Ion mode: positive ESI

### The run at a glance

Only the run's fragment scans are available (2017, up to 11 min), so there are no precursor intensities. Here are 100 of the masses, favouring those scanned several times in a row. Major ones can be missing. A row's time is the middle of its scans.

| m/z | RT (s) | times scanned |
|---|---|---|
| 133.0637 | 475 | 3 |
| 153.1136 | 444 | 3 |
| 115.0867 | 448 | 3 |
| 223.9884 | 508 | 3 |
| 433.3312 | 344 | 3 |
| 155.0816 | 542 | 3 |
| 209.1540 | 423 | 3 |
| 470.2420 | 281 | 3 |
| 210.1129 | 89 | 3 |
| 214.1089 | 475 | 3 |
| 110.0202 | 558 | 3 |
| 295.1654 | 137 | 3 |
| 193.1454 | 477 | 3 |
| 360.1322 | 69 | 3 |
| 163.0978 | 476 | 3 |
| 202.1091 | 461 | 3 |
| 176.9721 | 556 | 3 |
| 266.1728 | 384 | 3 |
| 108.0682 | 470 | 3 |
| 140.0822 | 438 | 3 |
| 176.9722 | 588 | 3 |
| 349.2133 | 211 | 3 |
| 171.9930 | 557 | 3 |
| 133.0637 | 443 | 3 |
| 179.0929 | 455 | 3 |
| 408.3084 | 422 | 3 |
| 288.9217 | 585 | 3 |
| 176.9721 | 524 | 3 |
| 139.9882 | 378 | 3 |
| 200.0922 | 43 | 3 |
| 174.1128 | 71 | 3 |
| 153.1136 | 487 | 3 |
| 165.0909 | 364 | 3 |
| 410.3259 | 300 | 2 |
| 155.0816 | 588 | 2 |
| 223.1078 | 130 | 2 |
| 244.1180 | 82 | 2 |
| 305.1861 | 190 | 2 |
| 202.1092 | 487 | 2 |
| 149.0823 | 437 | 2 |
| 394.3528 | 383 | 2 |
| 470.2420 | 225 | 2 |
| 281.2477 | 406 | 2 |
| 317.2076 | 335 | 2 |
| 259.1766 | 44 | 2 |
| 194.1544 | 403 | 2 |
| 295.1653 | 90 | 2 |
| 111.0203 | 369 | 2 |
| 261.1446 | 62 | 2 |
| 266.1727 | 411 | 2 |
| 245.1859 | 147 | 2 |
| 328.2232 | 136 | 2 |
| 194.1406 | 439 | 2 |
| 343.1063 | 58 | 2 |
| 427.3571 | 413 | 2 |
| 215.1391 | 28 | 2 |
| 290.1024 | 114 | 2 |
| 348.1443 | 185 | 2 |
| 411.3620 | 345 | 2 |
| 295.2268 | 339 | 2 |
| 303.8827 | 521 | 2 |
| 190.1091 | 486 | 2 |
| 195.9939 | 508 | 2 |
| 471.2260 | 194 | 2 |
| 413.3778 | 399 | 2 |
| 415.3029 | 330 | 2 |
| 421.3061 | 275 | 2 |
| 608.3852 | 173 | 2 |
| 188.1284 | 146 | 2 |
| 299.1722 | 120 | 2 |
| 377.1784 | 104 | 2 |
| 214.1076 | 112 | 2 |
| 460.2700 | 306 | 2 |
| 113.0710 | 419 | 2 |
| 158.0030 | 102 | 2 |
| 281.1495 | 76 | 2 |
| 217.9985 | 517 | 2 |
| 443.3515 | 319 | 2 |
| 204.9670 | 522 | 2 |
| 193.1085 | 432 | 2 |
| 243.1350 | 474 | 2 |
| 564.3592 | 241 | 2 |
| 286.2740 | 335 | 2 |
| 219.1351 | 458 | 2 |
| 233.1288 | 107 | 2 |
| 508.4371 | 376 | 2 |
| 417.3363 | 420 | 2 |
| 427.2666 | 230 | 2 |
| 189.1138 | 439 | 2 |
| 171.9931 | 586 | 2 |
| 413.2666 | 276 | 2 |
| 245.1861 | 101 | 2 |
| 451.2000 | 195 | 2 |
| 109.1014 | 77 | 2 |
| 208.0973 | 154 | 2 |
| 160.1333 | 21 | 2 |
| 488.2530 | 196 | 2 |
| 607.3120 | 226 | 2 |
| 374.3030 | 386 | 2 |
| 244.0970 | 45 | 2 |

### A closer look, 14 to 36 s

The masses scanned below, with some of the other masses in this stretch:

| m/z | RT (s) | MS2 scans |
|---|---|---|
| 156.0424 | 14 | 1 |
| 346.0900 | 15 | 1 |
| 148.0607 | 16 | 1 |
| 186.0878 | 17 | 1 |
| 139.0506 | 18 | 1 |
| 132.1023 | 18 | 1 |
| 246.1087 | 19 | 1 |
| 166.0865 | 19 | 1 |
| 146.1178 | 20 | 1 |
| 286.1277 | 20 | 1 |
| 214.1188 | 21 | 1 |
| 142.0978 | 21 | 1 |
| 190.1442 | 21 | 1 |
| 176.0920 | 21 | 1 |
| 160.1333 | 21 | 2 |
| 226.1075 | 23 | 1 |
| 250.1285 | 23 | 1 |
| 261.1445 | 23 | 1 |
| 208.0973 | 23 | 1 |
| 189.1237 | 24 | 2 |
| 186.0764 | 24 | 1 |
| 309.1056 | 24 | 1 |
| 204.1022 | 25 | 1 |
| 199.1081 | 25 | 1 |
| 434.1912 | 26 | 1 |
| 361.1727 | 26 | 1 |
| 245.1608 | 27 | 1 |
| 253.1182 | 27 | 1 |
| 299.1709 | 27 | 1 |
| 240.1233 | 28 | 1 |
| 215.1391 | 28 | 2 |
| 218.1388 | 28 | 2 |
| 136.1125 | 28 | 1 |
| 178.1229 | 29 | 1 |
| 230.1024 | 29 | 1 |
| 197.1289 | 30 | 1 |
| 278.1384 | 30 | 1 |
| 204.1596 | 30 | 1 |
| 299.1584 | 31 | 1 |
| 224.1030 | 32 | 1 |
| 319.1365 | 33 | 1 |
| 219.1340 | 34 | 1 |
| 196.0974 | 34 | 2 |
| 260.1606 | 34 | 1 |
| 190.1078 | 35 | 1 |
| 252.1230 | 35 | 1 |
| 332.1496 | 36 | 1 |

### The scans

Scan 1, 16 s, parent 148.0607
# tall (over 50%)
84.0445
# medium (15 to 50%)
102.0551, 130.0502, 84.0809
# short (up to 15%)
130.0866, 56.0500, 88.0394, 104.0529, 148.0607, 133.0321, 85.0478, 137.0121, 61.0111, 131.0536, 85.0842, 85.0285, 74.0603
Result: Ion formula C5H10NO4+; adduct and structure open. Estimated probability 1.00.
Assigned peaks: 148.0607 C5H10NO4+ (precursor); 130.0502 C5H8NO3+ (H2O lost); 102.0551 C4H8NO2+ (CH2O2 lost); 88.0394 C3H6NO2+ (C2H4O2 lost); 84.0445 C4H6NO+ (CH2O2 + H2O lost); 56.0500 C3H6N+ (C2H4O4 lost)

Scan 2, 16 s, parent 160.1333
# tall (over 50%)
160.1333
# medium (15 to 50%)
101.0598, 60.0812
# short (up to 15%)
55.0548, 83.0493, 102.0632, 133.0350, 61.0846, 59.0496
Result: Ion formula C8H18NO2+; adduct and structure open. Estimated probability 1.00.
Assigned peaks: 160.1333 C8H18NO2+ (precursor); 101.0598 C5H9O2+ (C3H9N lost); 83.0493 C5H7O+; 60.0812 C3H10N+; 55.0548 C4H7+

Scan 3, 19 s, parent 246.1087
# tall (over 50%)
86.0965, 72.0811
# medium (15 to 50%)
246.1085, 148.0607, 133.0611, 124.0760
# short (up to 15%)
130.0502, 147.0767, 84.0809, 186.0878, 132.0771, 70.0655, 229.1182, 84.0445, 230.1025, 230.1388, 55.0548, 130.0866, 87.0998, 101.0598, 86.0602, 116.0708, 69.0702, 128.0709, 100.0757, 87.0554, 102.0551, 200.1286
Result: Ion formula C9H16N3O5+; adduct and structure open. Estimated probability 0.96.
Assigned peaks: 246.1085 C9H16N3O5+ (precursor); 186.0878 C7H12N3O3+ (C2H4O2 lost); 148.0607 C5H10NO4+ (C4H6N2O lost); 147.0767 C5H11N2O3+ (C4H5NO2 lost); 133.0611 C4H9N2O3+; 132.0771 C4H10N3O2+; 130.0866 C6H12NO2+; 130.0502 C5H8NO3+; 124.0760 C7H10NO+; 101.0598 C5H9O2+; 86.0965 C5H12N+; 84.0809 C5H10N+; 84.0445 C4H6NO+; 72.0811 C4H10N+; 70.0655 C4H8N+; 55.0548 C4H7+

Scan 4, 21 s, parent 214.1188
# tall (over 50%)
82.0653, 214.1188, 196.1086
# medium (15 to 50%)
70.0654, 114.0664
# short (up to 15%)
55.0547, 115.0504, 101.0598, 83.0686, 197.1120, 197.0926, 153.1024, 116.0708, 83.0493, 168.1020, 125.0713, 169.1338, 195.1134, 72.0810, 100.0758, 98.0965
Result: Ion formula C9H16N3O3+; adduct and structure open. Estimated probability 0.97.
Assigned peaks: 214.1188 C9H16N3O3+ (precursor); 196.1086 C9H14N3O2+ (H2O lost); 115.0504 C4H7N2O2+ (C5H9NO lost); 114.0664 C4H8N3O+; 101.0598 C5H9O2+; 82.0653 C5H8N+; 70.0654 C4H8N+; 55.0547 C4H7+

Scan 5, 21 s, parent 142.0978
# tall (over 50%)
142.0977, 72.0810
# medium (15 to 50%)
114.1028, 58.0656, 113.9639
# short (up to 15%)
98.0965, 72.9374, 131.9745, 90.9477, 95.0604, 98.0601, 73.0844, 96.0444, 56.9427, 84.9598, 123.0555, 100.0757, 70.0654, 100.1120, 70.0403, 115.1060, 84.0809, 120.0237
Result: Ion formula C6H12N3O+; adduct and structure open. Estimated probability 0.95.
Possible structures for C6H11N3O [M+H]+ (probability): 2-imino-1,5,5-trimethylimidazolidin-4-one, CN1C(=N)NC(=O)C1(C)C: 31%; other: 69%
Assigned peaks: 142.0977 C6H12N3O+ (precursor); 114.1028 C5H12N3+ (CO lost); 98.0601 C5H8NO+ (CH4N2 lost); 96.0444 C5H6NO+ (CH6N2 lost); 95.0604 C5H7N2+ (CH5NO lost); 72.0810 C4H10N+ (C2H2N2O lost); 58.0656 C3H8N+ (C3H4N2O lost)

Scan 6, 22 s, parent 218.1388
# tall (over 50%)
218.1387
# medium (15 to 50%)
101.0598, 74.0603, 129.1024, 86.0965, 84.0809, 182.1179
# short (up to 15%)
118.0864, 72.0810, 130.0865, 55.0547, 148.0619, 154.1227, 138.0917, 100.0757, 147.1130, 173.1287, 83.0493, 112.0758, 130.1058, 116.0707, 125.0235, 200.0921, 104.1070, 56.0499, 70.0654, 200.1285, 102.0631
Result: Ion formula C10H20NO4+; adduct and structure open. Estimated probability 1.00.
Assigned peaks: 218.1387 C10H20NO4+ (precursor); 200.1285 C10H18NO3+ (H2O lost); 182.1179 C10H16NO2+ (2 H2O lost); 154.1227 C9H16NO+ (CH2O2 + H2O lost); 138.0917 C8H12NO+; 130.0865 C6H12NO2+ (C4H8O2 lost); 118.0864 C5H12NO2+; 116.0707 C5H10NO2+; 112.0758 C6H10NO+; 104.1070 C5H14NO+; 101.0598 C5H9O2+; 100.0757 C5H10NO+; 86.0965 C5H12N+; 84.0809 C5H10N+; 83.0493 C5H7O+; 74.0603 C3H8NO+; 72.0810 C4H10N+; 70.0654 C4H8N+; 56.0499 C3H6N+; 55.0547 C4H7+

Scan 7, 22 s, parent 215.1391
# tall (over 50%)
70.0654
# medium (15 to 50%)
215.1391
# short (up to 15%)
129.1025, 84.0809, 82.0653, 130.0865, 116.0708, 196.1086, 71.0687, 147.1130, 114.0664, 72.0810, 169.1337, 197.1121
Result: Ion formula C10H19N2O3+; adduct and structure open. Estimated probability 1.00.
Assigned peaks: 215.1391 C10H19N2O3+ (precursor); 130.0865 C6H12NO2+ (C4H7NO lost); 129.1025 C6H13N2O+ (C4H6O2 lost); 116.0708 C5H10NO2+ (C5H9NO lost); 84.0809 C5H10N+; 82.0653 C5H8N+; 70.0654 C4H8N+

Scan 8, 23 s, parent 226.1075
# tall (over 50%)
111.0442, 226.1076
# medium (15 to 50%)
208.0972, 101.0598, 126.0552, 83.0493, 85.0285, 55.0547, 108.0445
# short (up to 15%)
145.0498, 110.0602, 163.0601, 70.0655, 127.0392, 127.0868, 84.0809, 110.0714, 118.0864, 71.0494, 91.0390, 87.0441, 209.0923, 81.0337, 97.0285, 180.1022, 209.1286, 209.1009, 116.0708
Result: Ion formula C11H16NO4+; adduct and structure open. Estimated probability 1.00.
Assigned peaks: 226.1076 C11H16NO4+ (precursor); 208.0972 C11H14NO3+ (H2O lost); 180.1022 C10H14NO2+ (CH2O2 lost); 145.0498 C6H9O4+ (C5H7N lost); 127.0392 C6H7O3+ (C5H9NO lost); 126.0552 C6H8NO2+; 118.0864 C5H12NO2+; 116.0708 C5H10NO2+; 111.0442 C6H7O2+; 110.0602 C6H8NO+; 108.0445 C6H6NO+; 101.0598 C5H9O2+; 97.0285 C5H5O2+; 91.0390 C3H7O3+; 87.0441 C4H7O2+; 85.0285 C4H5O2+; 84.0809 C5H10N+; 83.0493 C5H7O+; 81.0337 C5H5O+; 71.0494 C4H7O+; 70.0655 C4H8N+; 55.0547 C4H7+

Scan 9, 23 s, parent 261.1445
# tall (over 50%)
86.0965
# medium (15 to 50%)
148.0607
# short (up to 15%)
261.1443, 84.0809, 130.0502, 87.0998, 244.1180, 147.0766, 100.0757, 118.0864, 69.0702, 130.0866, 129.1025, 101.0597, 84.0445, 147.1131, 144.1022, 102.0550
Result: Tentative: Leu-Glu (C11H20N2O5, [M+H]+), CC(C)CC(N)C(=O)NC(CCC(=O)O)C(=O)O, or a close isomer.
Assigned peaks: 261.1443 C11H21N2O5+ (precursor); 148.0607 C5H10NO4+; 147.1131 C6H15N2O2+; 147.0766 C5H11N2O3+; 130.0866 C6H12NO2+; 130.0502 C5H8NO3+; 129.1025 C6H13N2O+; 118.0864 C5H12NO2+; 102.0550 C4H8NO2+; 100.0757 C5H10NO+; 86.0965 C5H12N+; 84.0809 C5H10N+; 84.0445 C4H6NO+; 69.0702 C5H9+

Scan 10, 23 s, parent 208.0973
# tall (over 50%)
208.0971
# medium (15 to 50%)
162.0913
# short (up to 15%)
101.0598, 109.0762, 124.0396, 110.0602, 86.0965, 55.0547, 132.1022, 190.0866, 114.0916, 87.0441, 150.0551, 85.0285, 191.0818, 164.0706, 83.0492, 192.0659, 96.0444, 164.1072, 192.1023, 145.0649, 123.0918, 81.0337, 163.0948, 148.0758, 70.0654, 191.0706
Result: Ion formula C11H14NO3+; adduct and structure open. Estimated probability 0.98.
Assigned peaks: 208.0971 C11H14NO3+ (precursor); 192.0659 C10H10NO3+ (CH4 lost); 191.0706 C11H11O3+ (NH3 lost); 190.0866 C11H12NO2+ (H2O lost); 164.1072 C10H14NO+ (CO2 lost); 164.0706 C9H10NO2+ (C2H4O lost); 162.0913 C10H12NO+ (CH2O2 lost); 150.0551 C8H8NO2+ (C3H6O lost); 148.0758 C9H10NO+ (C2H4O2 lost); 145.0649 C10H9O+ (CH5NO2 lost); 124.0396 C6H6NO2+ (C5H8O lost); 110.0602 C6H8NO+ (C5H6O2 lost); 101.0598 C5H9O2+; 96.0444 C5H6NO+; 87.0441 C4H7O2+; 85.0285 C4H5O2+; 83.0492 C5H7O+; 81.0337 C5H5O+; 70.0654 C4H8N+; 55.0547 C4H7+

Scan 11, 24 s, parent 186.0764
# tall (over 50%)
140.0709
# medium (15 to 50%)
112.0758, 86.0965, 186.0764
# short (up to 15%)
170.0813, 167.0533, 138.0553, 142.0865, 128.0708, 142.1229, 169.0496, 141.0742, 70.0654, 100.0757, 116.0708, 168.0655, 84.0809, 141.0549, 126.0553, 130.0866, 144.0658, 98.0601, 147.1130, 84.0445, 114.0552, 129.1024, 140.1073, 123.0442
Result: Ion formula C8H12NO4+; adduct and structure open. Estimated probability 1.00.
Assigned peaks: 186.0764 C8H12NO4+ (precursor); 169.0496 C8H9O4+ (NH3 lost); 168.0655 C8H10NO3+ (H2O lost); 144.0658 C6H10NO3+ (C2H2O lost); 142.0865 C7H12NO2+ (CO2 lost); 141.0549 C7H9O3+ (CH3NO lost); 140.0709 C7H10NO2+ (CH2O2 lost); 138.0553 C7H8NO2+ (CH4O2 lost); 130.0866 C6H12NO2+ (C2O2 lost); 128.0708 C6H10NO2+ (C2H2O2 lost); 126.0553 C6H8NO2+ (C2H4O2 lost); 116.0708 C5H10NO2+ (C3H2O2 lost); 114.0552 C5H8NO2+ (C3H4O2 lost); 112.0758 C6H10NO+ (C2H2O3 lost); 100.0757 C5H10NO+ (C3H2O3 lost); 98.0601 C5H8NO+ (C3H4O3 lost); 86.0965 C5H12N+ (C3O4 lost); 84.0809 C5H10N+; 84.0445 C4H6NO+; 70.0654 C4H8N+

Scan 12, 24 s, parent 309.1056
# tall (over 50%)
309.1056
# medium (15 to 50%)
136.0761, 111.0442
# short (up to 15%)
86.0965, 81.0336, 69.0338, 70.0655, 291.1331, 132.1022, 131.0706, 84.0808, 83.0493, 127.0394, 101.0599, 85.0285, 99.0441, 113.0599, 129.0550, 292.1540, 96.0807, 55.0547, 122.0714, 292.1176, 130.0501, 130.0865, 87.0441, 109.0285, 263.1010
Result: Ion C12H18N2NaO6+, likely [M+Na]+ of C12H18N2O6; structure open. This ion alone may not settle the call. Estimated probability 0.76.
Assigned peaks: 309.1056 C12H18N2NaO6+ (precursor); 263.1010 C11H16N2NaO4+ (CH2O2 lost); 136.0761 C8H10NO+; 132.1022 C6H14NO2+; 131.0706 C6H11O3+; 130.0865 C6H12NO2+; 130.0501 C5H8NO3+; 129.0550 C6H9O3+; 127.0394 C6H7O3+; 113.0599 C6H9O2+; 111.0442 C6H7O2+; 109.0285 C6H5O2+; 101.0599 C5H9O2+; 99.0441 C5H7O2+; 96.0807 C6H10N+; 87.0441 C4H7O2+; 86.0965 C5H12N+; 85.0285 C4H5O2+; 84.0808 C5H10N+; 83.0493 C5H7O+; 81.0336 C5H5O+; 70.0655 C4H8N+; 69.0338 C4H5O+; 55.0547 C4H7+

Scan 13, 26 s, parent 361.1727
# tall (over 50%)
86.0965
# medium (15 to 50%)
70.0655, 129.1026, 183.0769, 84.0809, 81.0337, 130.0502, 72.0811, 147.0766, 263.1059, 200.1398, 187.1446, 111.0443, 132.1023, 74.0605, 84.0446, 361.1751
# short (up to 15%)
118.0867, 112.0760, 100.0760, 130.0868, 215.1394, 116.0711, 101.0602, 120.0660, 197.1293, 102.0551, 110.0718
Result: Ion C14H25N4O7+, likely [M+H]+ of C14H24N4O7; structure open. A better scan would help confirm this. Estimated probability 0.84.
Assigned peaks: 361.1751 C14H25N4O7+ (precursor); 215.1394 C10H19N2O3+; 200.1398 C9H18N3O2+; 197.1293 C10H17N2O2+; 187.1446 C9H19N2O2+; 183.0769 C8H11N2O3+; 147.0766 C5H11N2O3+; 132.1023 C6H14NO2+; 130.0868 C6H12NO2+; 130.0502 C5H8NO3+; 129.1026 C6H13N2O+; 120.0660 C4H10NO3+; 118.0867 C5H12NO2+; 116.0711 C5H10NO2+; 112.0760 C6H10NO+; 111.0443 C6H7O2+; 110.0718 C5H8N3+; 102.0551 C4H8NO2+; 101.0602 C5H9O2+; 100.0760 C5H10NO+; 86.0965 C5H12N+; 84.0809 C5H10N+; 84.0446 C4H6NO+; 81.0337 C5H5O+; 74.0605 C3H8NO+; 72.0811 C4H10N+; 70.0655 C4H8N+

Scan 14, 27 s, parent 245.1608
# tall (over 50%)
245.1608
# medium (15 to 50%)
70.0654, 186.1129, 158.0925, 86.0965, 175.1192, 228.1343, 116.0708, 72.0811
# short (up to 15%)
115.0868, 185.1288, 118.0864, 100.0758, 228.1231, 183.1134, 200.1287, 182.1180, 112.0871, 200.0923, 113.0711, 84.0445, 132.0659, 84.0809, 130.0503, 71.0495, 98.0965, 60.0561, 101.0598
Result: C10H20N4O3, [M+H]+: C4:0 N-Acyl Arginine or an isomer (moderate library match). O=C(O)C(CCCN=C(N)N)NC(=O)CCC.
Assigned peaks: 245.1608 C10H21N4O3+ (precursor); 228.1343 C10H18N3O3+ (NH3 lost); 186.1129 C9H16NO3+ (CH5N3 lost); 185.1288 C9H17N2O2+ (CH4N2O lost); 175.1192 C6H15N4O2+ (C4H6O lost); 158.0925 C6H12N3O2+ (C4H9NO lost); 116.0708 C5H10NO2+; 115.0868 C5H11N2O+; 113.0711 C5H9N2O+; 112.0871 C5H10N3+; 72.0811 C4H10N+; 71.0495 C4H7O+; 70.0654 C4H8N+

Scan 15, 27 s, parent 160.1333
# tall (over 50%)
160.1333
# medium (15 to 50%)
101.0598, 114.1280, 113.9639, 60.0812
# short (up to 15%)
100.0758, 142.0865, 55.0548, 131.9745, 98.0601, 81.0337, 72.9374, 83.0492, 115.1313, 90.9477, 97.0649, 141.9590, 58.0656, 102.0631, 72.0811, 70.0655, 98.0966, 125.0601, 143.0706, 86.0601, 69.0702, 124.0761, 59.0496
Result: Ion formula C8H18NO2+; adduct and structure open. Estimated probability 0.99.
Assigned peaks: 160.1333 C8H18NO2+ (precursor); 114.1280 C7H16N+ (CH2O2 lost); 101.0598 C5H9O2+ (C3H9N lost); 100.0758 C5H10NO+ (C3H8O lost); 98.0966 C6H12N+ (C2H6O2 lost); 98.0601 C5H8NO+; 97.0649 C6H9O+; 83.0492 C5H7O+; 81.0337 C5H5O+; 72.0811 C4H10N+ (C4H8O2 lost); 70.0655 C4H8N+ (C4H10O2 lost); 60.0812 C3H10N+; 58.0656 C3H8N+; 55.0548 C4H7+

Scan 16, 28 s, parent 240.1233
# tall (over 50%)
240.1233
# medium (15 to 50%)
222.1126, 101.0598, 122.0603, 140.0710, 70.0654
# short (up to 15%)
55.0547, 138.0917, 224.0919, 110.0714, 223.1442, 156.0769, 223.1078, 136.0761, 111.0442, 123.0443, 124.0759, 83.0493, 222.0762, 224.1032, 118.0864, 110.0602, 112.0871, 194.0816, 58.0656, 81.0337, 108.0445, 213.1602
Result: Ion formula C12H18NO4+; adduct and structure open. Estimated probability 0.99.
Assigned peaks: 240.1233 C12H18NO4+ (precursor); 224.0919 C11H14NO4+ (CH4 lost); 222.1126 C12H16NO3+ (H2O lost); 194.0816 C10H12NO3+ (C2H6O lost); 140.0710 C7H10NO2+; 138.0917 C8H12NO+; 136.0761 C8H10NO+; 124.0759 C7H10NO+; 123.0443 C7H7O2+; 122.0603 C7H8NO+; 118.0864 C5H12NO2+; 111.0442 C6H7O2+; 110.0602 C6H8NO+; 108.0445 C6H6NO+; 101.0598 C5H9O2+; 83.0493 C5H7O+; 81.0337 C5H5O+; 70.0654 C4H8N+; 58.0656 C3H8N+; 55.0547 C4H7+

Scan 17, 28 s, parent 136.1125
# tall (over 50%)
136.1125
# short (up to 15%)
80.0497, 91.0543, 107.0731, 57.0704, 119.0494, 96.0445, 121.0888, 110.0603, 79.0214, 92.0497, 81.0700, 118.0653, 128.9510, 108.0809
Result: Ion formula C9H14N+; adduct and structure open. Estimated probability 0.97.
Assigned peaks: 136.1125 C9H14N+ (precursor); 121.0888 C8H11N+•; 108.0809 C7H10N+ (C2H4 lost); 107.0731 C7H9N+•; 92.0497 C6H6N+ (C3H8 lost); 91.0543 C7H7+ (C2H7N lost); 81.0700 C6H9+ (C3H5N lost); 80.0497 C5H6N+ (C4H8 lost); 57.0704 C4H9+ (C5H5N lost)

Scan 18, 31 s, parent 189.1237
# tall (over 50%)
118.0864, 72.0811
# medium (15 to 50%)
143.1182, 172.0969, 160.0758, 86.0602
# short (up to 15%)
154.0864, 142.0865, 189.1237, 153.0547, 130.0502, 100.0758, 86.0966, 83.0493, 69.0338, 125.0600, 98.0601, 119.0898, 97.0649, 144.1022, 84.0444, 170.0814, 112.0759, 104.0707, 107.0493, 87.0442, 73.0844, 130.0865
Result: Ion C8H17N2O3+, likely [M+H]+ of C8H16N2O3; structure open. Estimated probability 0.91.
Assigned peaks: 189.1237 C8H17N2O3+ (precursor); 172.0969 C8H14NO3+ (NH3 lost); 154.0864 C8H12NO2+ (H2O + NH3 lost); 144.1022 C7H14NO2+ (CH3NO lost); 143.1182 C7H15N2O+ (CH2O2 lost); 142.0865 C7H12NO2+ (CH5NO lost); 130.0502 C5H8NO3+ (C3H9N lost); 125.0600 C7H9O2+; 118.0864 C5H12NO2+ (C3H5NO lost); 112.0759 C6H10NO+ (C2H7NO2 lost); 107.0493 C7H7O+; 104.0707 C4H10NO2+ (C4H7NO lost); 100.0758 C5H10NO+ (C3H7NO2 lost); 98.0601 C5H8NO+ (C3H9NO2 lost); 97.0649 C6H9O+ (C2H8N2O2 lost); 86.0966 C5H12N+; 86.0602 C4H8NO+; 84.0444 C4H6NO+; 83.0493 C5H7O+; 72.0811 C4H10N+; 69.0338 C4H5O+

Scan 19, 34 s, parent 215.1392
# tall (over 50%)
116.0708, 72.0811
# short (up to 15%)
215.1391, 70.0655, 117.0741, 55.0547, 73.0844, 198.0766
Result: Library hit: Valylproline; C10H18N2O3; [M+H]+; CC(C)C(N)C(=O)N1CCCC1C(=O)O. A positional isomer or stereoisomer could give the same spectrum.
Assigned peaks: 215.1391 C10H19N2O3+ (precursor); 116.0708 C5H10NO2+ (piece *N1CCCC1C(=O)O); 72.0811 C4H10N+ valine immonium; 70.0655 C4H8N+ pyrrolinium (proline/pyrrolidine immonium); 55.0547 C4H7+

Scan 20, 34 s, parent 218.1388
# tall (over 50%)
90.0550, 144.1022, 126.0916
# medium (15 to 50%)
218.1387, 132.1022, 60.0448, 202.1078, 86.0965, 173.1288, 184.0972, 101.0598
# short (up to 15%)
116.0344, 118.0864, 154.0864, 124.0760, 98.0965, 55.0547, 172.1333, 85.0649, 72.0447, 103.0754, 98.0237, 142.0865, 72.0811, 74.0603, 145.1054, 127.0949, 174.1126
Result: Ion formula C10H20NO4+; adduct and structure open. Estimated probability 1.00.
Assigned peaks: 218.1387 C10H20NO4+ (precursor); 202.1078 C9H16NO4+ (CH4 lost); 184.0972 C9H14NO3+; 174.1126 C8H16NO3+ (C2H4O lost); 172.1333 C9H18NO2+ (CH2O2 lost); 154.0864 C8H12NO2+; 144.1022 C7H14NO2+ (C3H6O2 lost); 142.0865 C7H12NO2+ (C3H8O2 lost); 132.1022 C6H14NO2+ (C4H6O2 lost); 126.0916 C7H12NO+ (C3H8O3 lost); 124.0760 C7H10NO+; 118.0864 C5H12NO2+; 116.0344 C4H6NO3+; 103.0754 C5H11O2+; 101.0598 C5H9O2+; 98.0965 C6H12N+; 98.0237 C4H4NO2+; 90.0550 C3H8NO2+; 86.0965 C5H12N+; 85.0649 C5H9O+; 74.0603 C3H8NO+; 72.0811 C4H10N+; 72.0447 C3H6NO+; 60.0448 C2H6NO+; 55.0547 C4H7+

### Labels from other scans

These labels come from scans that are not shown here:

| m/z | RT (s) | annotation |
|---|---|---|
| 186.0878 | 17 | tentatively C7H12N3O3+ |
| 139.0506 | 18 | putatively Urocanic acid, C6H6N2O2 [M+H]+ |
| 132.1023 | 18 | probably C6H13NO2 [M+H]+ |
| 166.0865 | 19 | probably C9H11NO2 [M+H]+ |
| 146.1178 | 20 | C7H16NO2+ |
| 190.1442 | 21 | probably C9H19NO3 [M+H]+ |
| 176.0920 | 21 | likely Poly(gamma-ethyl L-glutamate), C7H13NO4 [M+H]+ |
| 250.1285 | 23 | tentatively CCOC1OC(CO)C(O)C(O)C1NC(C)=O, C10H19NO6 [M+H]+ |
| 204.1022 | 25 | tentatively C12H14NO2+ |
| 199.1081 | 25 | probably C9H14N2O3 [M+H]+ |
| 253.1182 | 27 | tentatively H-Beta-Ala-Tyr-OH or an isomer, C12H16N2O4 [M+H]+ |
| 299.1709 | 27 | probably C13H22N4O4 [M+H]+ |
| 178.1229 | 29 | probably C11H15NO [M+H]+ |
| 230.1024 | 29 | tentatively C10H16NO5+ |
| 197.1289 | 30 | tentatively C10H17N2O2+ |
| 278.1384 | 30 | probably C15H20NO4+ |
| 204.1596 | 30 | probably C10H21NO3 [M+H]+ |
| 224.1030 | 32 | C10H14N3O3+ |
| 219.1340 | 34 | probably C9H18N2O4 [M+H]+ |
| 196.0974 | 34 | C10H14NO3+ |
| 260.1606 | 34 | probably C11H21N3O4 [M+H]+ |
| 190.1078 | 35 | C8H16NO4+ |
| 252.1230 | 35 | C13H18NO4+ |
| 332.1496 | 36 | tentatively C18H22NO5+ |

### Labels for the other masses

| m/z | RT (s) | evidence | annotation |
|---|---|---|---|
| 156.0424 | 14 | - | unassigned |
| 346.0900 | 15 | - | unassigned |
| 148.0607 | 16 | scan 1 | C5H10NO4+ |
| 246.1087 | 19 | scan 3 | C9H16N3O5+ |
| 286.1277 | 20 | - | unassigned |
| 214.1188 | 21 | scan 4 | C9H16N3O3+ |
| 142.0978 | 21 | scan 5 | C6H12N3O+ |
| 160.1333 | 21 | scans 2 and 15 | C8H18NO2+ |
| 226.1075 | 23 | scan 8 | C11H16NO4+ |
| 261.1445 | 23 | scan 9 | tentatively Leu-Glu or an isomer, C11H20N2O5 [M+H]+ |
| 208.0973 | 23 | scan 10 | C11H14NO3+ |
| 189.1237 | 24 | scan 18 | probably C8H16N2O3 [M+H]+ |
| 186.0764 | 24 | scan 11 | C8H12NO4+ |
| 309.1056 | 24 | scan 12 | probably C12H18N2O6 [M+Na]+ |
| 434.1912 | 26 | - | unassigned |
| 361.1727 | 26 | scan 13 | probably C14H24N4O7 [M+H]+ |
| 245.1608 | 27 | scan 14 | tentatively C4:0 N-Acyl Arginine or an isomer, C10H20N4O3 [M+H]+ |
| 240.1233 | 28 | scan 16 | C12H18NO4+ |
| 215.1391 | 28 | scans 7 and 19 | putatively Valylproline, C10H18N2O3 [M+H]+ |
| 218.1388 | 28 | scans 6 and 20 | C10H20NO4+ |
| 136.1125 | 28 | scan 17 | C9H14N+ |
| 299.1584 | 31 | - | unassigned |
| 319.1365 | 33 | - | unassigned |